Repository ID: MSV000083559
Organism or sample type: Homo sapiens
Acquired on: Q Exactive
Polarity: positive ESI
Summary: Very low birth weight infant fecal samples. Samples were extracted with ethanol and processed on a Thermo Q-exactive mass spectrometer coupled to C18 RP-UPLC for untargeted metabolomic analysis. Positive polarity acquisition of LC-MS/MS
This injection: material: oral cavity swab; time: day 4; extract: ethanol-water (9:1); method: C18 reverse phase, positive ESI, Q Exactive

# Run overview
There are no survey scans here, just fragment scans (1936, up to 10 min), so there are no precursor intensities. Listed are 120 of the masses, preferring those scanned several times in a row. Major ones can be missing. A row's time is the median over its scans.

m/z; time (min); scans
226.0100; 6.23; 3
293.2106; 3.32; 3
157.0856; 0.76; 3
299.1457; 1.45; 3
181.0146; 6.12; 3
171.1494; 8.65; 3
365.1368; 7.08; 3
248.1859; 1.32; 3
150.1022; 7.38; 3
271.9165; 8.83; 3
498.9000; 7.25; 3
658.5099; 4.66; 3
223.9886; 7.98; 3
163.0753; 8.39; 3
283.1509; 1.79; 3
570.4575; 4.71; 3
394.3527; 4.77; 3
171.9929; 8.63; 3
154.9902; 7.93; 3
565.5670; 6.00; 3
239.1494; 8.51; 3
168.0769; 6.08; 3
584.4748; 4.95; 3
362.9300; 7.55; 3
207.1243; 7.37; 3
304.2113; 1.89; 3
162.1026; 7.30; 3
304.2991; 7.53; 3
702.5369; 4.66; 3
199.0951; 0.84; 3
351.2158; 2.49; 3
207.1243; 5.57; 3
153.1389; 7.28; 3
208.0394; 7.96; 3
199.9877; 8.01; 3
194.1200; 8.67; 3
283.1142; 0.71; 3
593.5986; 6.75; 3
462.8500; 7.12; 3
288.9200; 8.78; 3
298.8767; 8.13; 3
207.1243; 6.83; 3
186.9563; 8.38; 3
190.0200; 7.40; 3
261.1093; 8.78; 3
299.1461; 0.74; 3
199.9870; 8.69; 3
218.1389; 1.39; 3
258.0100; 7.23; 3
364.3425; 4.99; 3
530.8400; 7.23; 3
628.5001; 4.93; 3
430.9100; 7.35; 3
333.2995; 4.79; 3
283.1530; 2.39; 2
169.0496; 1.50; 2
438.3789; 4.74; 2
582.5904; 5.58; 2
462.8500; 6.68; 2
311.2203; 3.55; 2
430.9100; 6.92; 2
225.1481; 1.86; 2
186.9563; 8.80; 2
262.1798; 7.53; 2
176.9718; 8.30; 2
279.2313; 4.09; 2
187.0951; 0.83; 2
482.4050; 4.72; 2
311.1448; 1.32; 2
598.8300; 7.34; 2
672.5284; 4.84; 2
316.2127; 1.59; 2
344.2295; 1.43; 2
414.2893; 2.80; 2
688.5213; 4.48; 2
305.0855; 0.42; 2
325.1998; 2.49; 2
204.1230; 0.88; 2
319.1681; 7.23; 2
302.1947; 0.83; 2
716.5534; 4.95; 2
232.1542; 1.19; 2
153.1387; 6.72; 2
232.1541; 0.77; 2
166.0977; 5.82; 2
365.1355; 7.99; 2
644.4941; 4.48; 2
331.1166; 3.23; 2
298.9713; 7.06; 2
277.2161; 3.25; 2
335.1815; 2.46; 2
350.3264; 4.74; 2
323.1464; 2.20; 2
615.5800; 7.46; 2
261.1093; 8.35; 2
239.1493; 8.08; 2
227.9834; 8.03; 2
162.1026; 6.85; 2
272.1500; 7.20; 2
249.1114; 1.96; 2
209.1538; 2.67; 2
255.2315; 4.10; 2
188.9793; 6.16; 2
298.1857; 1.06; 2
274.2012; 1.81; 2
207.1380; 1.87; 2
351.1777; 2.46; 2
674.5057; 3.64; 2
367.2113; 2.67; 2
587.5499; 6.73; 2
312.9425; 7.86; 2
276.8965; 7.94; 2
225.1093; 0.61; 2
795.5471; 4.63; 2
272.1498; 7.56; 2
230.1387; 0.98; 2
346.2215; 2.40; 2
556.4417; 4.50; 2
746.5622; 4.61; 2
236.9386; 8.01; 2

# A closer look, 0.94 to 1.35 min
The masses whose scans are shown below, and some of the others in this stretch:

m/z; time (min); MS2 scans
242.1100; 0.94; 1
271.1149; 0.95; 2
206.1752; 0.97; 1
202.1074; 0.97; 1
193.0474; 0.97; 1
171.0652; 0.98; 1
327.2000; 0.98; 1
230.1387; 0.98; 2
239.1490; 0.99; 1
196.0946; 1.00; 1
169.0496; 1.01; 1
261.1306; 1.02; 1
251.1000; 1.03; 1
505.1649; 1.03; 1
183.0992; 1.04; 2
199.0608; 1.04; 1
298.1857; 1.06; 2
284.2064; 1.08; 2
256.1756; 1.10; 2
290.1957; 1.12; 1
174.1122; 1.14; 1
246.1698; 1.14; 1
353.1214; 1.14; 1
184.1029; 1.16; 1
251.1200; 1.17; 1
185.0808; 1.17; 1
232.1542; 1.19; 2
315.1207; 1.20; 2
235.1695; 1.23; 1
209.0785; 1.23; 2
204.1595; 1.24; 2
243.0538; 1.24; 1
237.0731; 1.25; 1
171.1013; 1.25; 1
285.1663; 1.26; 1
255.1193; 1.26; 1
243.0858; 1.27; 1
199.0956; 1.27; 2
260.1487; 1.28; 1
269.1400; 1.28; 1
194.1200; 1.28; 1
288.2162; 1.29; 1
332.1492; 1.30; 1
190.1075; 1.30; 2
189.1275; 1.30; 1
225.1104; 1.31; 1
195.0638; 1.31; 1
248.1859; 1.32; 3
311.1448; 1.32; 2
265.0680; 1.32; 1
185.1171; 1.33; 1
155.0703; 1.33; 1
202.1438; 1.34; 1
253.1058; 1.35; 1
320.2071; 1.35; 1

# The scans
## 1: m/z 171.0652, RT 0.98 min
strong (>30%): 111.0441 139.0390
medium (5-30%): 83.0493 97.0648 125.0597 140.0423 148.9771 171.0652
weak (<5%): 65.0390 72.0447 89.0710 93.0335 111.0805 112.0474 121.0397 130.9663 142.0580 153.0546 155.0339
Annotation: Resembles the [M+H]+ spectrum of 2,6-Dihydroxy-4-Methoxytoluene (COc1cc(O)c(C)c(O)c1, m/z 155.0703); the precursor differs by +O. Formula C8H10O4, [M+H]+. The scaffold is a hypothesis.
Assigned peaks:
  m/z 83.0493 C5H7O+ loss of C3H4O3
  m/z 97.0648 C6H9O+ loss of C2H2O3
  m/z 111.0441 C6H7O2+ loss of C2H4O2
  m/z 125.0597 C7H9O2+ loss of CH2O2
  m/z 139.0390 C7H7O3+ loss of CH4O
  m/z 153.0546 C8H9O3+ loss of H2O
  m/z 171.0652 C8H11O4+ precursor

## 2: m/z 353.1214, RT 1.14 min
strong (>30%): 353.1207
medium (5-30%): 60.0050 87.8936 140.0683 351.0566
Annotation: Best ion formula, uncertain: C15H22NaO8+. This scan alone may not settle the call.

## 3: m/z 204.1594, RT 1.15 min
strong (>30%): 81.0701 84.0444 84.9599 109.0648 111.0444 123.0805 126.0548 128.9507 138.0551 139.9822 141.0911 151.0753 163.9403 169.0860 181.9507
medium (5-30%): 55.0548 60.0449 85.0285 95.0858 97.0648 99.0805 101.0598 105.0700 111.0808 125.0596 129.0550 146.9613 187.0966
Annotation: Composition C10H22NO3+; not identified further. This scan alone may not settle the call. Some main peaks are unassigned, so the spectrum may be mixed.

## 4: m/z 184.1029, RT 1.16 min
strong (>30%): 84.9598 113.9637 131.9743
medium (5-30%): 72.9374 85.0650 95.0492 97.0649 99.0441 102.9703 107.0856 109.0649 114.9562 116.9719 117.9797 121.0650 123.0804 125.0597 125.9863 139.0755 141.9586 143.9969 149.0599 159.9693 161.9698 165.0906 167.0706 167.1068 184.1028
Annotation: By mass alone: 107.0856 C8H11+.

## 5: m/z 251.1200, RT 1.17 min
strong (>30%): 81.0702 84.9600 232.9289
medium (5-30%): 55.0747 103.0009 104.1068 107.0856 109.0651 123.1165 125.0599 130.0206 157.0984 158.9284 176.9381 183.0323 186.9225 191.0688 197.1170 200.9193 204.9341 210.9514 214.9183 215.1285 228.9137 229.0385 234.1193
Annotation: By mass alone: 123.1165 C9H15+, 109.0651 C7H9O+, 107.0856 C8H11+, 81.0702 C6H9+.

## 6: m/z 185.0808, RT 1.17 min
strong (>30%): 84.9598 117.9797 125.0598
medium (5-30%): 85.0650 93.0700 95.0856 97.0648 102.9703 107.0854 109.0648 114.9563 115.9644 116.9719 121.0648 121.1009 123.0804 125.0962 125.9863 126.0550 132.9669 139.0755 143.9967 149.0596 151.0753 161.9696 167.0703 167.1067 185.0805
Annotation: Likely formula C9H12O4 ([M+H]+, ion C9H13O4+). Some main peaks are unassigned, so the spectrum may be mixed.

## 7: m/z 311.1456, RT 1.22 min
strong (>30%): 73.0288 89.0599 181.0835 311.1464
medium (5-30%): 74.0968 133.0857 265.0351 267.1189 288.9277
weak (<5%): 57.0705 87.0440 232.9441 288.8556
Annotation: Best ion formula, uncertain: C14H24NaO6+. This scan alone may not settle the call. Confidence 0.65.
Assigned peaks:
  m/z 57.0705 C4H9+
  m/z 73.0288 C3H5O2+
  m/z 87.0440 C4H7O2+
  m/z 89.0599 C4H9O2+
  m/z 133.0857 C6H13O3+
  m/z 181.0835 C8H14NaO3+
  m/z 311.1464 C14H24NaO6+ precursor

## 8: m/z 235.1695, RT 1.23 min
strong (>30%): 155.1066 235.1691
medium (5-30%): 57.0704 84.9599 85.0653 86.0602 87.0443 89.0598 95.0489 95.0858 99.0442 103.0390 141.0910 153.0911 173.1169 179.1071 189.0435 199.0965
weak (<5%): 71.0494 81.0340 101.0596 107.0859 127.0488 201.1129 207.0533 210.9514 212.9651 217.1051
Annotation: Likely formula C15H22O2 ([M+H]+, ion C15H23O2+). Confidence 0.76.
Assigned peaks:
  m/z 57.0704 C4H9+
  m/z 71.0494 C4H7O+
  m/z 81.0340 C5H5O+
  m/z 85.0653 C5H9O+
  m/z 87.0443 C4H7O2+
  m/z 95.0489 C6H7O+
  m/z 95.0858 C7H11+
  m/z 99.0442 C5H7O2+
  m/z 101.0596 C5H9O2+
  m/z 107.0859 C8H11+
  m/z 141.0910 C8H13O2+ loss of C7H10
  m/z 153.0911 C9H13O2+ loss of C6H10
  m/z 155.1066 C9H15O2+ loss of C6H8
  m/z 179.1071 C11H15O2+ loss of C4H8
  m/z 235.1691 C15H23O2+ precursor

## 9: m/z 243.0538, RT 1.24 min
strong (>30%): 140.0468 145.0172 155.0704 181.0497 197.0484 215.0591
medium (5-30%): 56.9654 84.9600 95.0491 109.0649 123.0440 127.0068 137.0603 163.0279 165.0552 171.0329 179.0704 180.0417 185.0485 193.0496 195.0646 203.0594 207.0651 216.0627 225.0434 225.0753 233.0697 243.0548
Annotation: Mass differences fit CO to 215.0591, CH2O2 to 197.0484. Formula candidates: C10H12ClN2O3+, score 0.30.

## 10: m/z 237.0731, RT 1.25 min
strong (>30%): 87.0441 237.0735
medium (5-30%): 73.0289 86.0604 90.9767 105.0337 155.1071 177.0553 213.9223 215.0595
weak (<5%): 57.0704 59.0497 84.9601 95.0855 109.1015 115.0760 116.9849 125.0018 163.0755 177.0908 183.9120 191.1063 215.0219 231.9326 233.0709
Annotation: Best ion formula, uncertain: C10H14NaO5+. This scan alone may not settle the call.

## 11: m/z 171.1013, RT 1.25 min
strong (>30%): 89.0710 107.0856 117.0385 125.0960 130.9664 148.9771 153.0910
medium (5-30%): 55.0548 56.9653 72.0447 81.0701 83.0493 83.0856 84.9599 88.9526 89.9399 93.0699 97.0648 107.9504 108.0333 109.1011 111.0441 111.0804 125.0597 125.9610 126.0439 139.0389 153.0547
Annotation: Likely formula C9H14O3 ([M+H]+, ion C9H15O3+). Some main peaks are unassigned, so the spectrum may be mixed.

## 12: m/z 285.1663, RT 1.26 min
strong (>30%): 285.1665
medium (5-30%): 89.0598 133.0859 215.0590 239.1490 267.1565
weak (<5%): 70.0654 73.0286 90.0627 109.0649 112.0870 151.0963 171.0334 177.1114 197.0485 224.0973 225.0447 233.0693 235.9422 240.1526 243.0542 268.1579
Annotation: Mass differences fit H2O to 267.1565. Formula candidates: C10H25N2O7+, score 0.71. If right, neutral C10H24N2O7, [M+H]+. Under C10H25N2O7+: assigned product ions: 267.1565 C10H23N2O6+, 177.1114 C8H17O4+, 151.0963 C6H15O4+, 133.0859 C6H13O3+, 89.0598 C4H9O2+, 73.0286 C3H5O2+, 70.0654 C4H8N+.

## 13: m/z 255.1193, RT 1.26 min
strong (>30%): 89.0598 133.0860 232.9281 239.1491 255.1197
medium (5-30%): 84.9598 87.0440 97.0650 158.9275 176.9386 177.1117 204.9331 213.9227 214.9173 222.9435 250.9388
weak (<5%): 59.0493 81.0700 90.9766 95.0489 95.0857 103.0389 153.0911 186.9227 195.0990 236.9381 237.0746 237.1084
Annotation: Best ion formula, uncertain: C11H20NaO5+. This scan alone may not settle the call.

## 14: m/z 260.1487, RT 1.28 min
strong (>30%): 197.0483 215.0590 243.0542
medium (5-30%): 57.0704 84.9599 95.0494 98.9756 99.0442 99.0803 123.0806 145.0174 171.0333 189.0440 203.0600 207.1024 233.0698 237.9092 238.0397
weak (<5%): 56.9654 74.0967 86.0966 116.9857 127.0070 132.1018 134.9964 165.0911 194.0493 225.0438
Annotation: Best ion formula, uncertain: C12H22NO5+. This scan alone may not settle the call. Some main peaks are unassigned, so the spectrum may be mixed.

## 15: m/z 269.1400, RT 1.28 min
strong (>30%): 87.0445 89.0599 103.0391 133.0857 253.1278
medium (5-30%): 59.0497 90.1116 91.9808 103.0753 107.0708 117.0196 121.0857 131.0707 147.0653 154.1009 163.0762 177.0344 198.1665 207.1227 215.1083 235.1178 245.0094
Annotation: By mass alone: 131.0707 C6H11O3+, 121.0857 C5H13O3+, 107.0708 C4H11O3+, 103.0391 C4H7O3+, 89.0599 C4H9O2+, 87.0445 C4H7O2+, 59.0497 C3H7O+. Often a marker: 89.0599 (polyethylene glycol unit); isomers are possible.

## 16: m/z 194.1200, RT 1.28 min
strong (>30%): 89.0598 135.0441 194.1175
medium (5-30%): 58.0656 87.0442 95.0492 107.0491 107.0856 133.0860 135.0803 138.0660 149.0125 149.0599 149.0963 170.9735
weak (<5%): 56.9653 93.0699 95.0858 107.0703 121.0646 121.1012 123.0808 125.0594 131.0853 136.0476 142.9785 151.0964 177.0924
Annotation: Likely formula C11H15NO2 ([M+H]+, ion C11H16NO2+). Confidence 0.86.
Assigned peaks:
  m/z 58.0656 C3H8N+
  m/z 87.0442 C4H7O2+
  m/z 95.0492 C6H7O+ loss of C5H9NO
  m/z 107.0491 C7H7O+ loss of C4H9NO
  m/z 107.0856 C8H11+ loss of C3H5NO2
  m/z 135.0441 C8H7O2+ loss of C3H9N
  m/z 135.0803 C9H11O+ loss of C2H5NO
  m/z 149.0599 C9H9O2+ loss of C2H7N
  m/z 149.0963 C10H13O+ loss of CH3NO
  m/z 194.1175 C11H16NO2+ precursor

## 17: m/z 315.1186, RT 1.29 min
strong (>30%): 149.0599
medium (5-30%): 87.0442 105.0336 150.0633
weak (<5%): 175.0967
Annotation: Formula candidates: C13H19N2O7+, score 0.65. If right, neutral C13H18N2O7, [M+H]+. Under C13H19N2O7+: assigned product ions: 149.0599 C9H9O2+, 105.0336 C7H5O+, 87.0442 C4H7O2+.

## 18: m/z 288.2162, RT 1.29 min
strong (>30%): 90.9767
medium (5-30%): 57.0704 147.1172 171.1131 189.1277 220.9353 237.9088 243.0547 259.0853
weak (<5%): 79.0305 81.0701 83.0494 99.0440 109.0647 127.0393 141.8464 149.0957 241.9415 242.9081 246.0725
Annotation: Best ion formula, uncertain: C15H30NO4+. This scan alone may not settle the call. Some main peaks are unassigned, so the spectrum may be mixed.

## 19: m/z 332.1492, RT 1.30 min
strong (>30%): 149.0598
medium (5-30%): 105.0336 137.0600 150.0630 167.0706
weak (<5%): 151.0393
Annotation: Tentatively Diethylene glycol dibenzoate, O=C(OCCOCCOC(=O)c1ccccc1)c1ccccc1 (C18H18O5, [M+NH4]+). Confidence 0.69. Likely class: Benzene and substituted derivatives.
Assigned peaks:
  m/z 105.0336 C7H5O+
  m/z 137.0600 C8H9O2+
  m/z 149.0598 C9H9O2+
  m/z 167.0706 C9H11O3+
Structure candidates for C18H18O5 [M+NH4]+, most likely first:
  Diethylene glycol dibenzoate, O=C(OCCOCCOC(=O)c1ccccc1)c1ccccc1 (69%)
  none of these (31%)

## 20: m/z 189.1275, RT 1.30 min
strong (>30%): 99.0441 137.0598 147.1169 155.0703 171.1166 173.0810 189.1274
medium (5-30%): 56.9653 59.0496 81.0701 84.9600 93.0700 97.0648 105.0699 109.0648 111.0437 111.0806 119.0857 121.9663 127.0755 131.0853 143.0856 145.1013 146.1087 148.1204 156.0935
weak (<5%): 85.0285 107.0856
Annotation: Best ion formula, uncertain: C13H17O+. Some main peaks are unassigned, so the spectrum may be mixed.

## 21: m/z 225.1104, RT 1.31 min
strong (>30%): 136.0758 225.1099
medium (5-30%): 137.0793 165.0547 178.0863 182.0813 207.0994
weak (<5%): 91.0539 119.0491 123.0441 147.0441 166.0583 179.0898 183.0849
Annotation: Composition C10H18NaO4+; not identified further. This scan alone may not settle the call. Some main peaks are unassigned, so the spectrum may be mixed.

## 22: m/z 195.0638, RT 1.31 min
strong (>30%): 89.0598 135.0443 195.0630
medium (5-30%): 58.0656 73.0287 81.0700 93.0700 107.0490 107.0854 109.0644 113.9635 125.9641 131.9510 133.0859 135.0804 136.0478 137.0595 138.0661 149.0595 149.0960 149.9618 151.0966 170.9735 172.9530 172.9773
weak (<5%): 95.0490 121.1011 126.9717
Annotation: Likely formula C10H10O4 ([M+H]+, ion C10H11O4+).

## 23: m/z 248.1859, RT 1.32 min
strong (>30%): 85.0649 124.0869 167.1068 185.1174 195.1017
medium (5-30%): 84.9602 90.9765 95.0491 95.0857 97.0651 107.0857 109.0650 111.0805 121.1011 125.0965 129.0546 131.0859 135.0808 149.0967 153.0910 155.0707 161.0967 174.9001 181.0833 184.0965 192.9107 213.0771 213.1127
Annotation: Likely formula C12H22O4 ([M+NH4]+, ion C12H26NO4+). Confidence 0.81.
Assigned peaks:
  m/z 85.0649 C5H9O+
  m/z 95.0491 C6H7O+
  m/z 95.0857 C7H11+
  m/z 97.0651 C6H9O+
  m/z 107.0857 C8H11+
  m/z 109.0650 C7H9O+
  m/z 111.0805 C7H11O+
  m/z 121.1011 C9H13+
  m/z 125.0965 C8H13O+
  m/z 129.0546 C6H9O3+
  m/z 131.0859 C10H11+
  m/z 135.0808 C9H11O+
  m/z 149.0967 C10H13O+
  m/z 153.0910 C9H13O2+
  m/z 167.1068 C10H15O2+
  m/z 185.1174 C10H17O3+

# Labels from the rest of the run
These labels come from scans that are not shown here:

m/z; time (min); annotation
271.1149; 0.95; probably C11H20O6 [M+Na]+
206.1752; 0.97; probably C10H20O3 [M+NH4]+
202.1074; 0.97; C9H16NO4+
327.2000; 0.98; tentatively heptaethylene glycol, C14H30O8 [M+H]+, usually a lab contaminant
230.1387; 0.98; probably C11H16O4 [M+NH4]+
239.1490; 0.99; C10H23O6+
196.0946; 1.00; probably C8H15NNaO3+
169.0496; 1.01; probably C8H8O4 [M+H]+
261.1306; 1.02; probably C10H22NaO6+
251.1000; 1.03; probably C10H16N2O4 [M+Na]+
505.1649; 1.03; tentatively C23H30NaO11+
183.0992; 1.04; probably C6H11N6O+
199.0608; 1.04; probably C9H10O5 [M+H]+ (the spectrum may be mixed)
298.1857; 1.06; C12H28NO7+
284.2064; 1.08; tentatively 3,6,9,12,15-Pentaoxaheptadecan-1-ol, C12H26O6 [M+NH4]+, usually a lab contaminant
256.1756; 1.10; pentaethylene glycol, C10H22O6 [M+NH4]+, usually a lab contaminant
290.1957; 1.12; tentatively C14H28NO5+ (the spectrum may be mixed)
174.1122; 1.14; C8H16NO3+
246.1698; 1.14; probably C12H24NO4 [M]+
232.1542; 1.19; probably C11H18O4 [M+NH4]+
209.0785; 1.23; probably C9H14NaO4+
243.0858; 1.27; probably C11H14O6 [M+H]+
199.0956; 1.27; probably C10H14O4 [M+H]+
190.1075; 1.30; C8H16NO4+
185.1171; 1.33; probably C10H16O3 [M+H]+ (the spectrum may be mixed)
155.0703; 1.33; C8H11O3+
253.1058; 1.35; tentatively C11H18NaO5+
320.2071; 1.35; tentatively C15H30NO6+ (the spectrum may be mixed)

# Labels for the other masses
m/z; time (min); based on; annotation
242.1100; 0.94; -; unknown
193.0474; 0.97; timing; probably [M+Na]+ of the molecule that gives 171.0652 (C8H10O4)
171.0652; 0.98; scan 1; probably C8H10O4 [M+H]+
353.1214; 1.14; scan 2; tentatively C15H22NaO8+
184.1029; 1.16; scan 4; unknown
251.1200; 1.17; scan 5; unknown
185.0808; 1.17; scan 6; probably C9H12O4 [M+H]+ (the spectrum may be mixed)
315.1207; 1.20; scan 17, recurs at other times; unknown (perhaps background, or a peak's tail)
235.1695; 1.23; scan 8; probably C15H22O2 [M+H]+
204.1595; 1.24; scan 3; probably C10H22NO3+ (the spectrum may be mixed)
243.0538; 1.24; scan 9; unknown
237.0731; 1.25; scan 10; tentatively C10H14NaO5+
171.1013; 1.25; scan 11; probably C9H14O3 [M+H]+ (the spectrum may be mixed)
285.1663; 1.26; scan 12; unknown
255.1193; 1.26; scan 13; tentatively C11H20NaO5+
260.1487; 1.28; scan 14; tentatively C12H22NO5+ (the spectrum may be mixed)
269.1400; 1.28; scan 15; unknown
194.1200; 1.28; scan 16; probably C11H15NO2 [M+H]+
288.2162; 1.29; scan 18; tentatively C15H30NO4+ (the spectrum may be mixed)
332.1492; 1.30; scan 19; tentatively Diethylene glycol dibenzoate, C18H18O5 [M+NH4]+, usually a lab contaminant
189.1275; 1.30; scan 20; tentatively C13H17O+ (the spectrum may be mixed)
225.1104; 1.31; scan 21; probably C10H18NaO4+ (the spectrum may be mixed)
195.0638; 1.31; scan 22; probably C10H10O4 [M+H]+
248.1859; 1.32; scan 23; probably C12H22O4 [M+NH4]+
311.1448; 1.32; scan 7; tentatively C14H24NaO6+
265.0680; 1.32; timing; probably [M+Na]+ of the molecule that gives 243.0858 (C11H14O6)
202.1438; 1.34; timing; probably [M+NH4]+ of the molecule that gives 185.1171 (C10H16O3)

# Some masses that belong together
- At 0.98 min, 2 masses probably come from one molecule, C8H10O4: 171.0652 [M+H]+ and 193.0474 [M+Na]+.
- At 1.27 min, 2 masses probably come from one molecule, C11H14O6: 243.0858 [M+H]+ and 265.0680 [M+Na]+.
- At 1.33 min, 2 masses probably come from one molecule, C10H16O3: 185.1171 [M+H]+ and 202.1438 [M+NH4]+.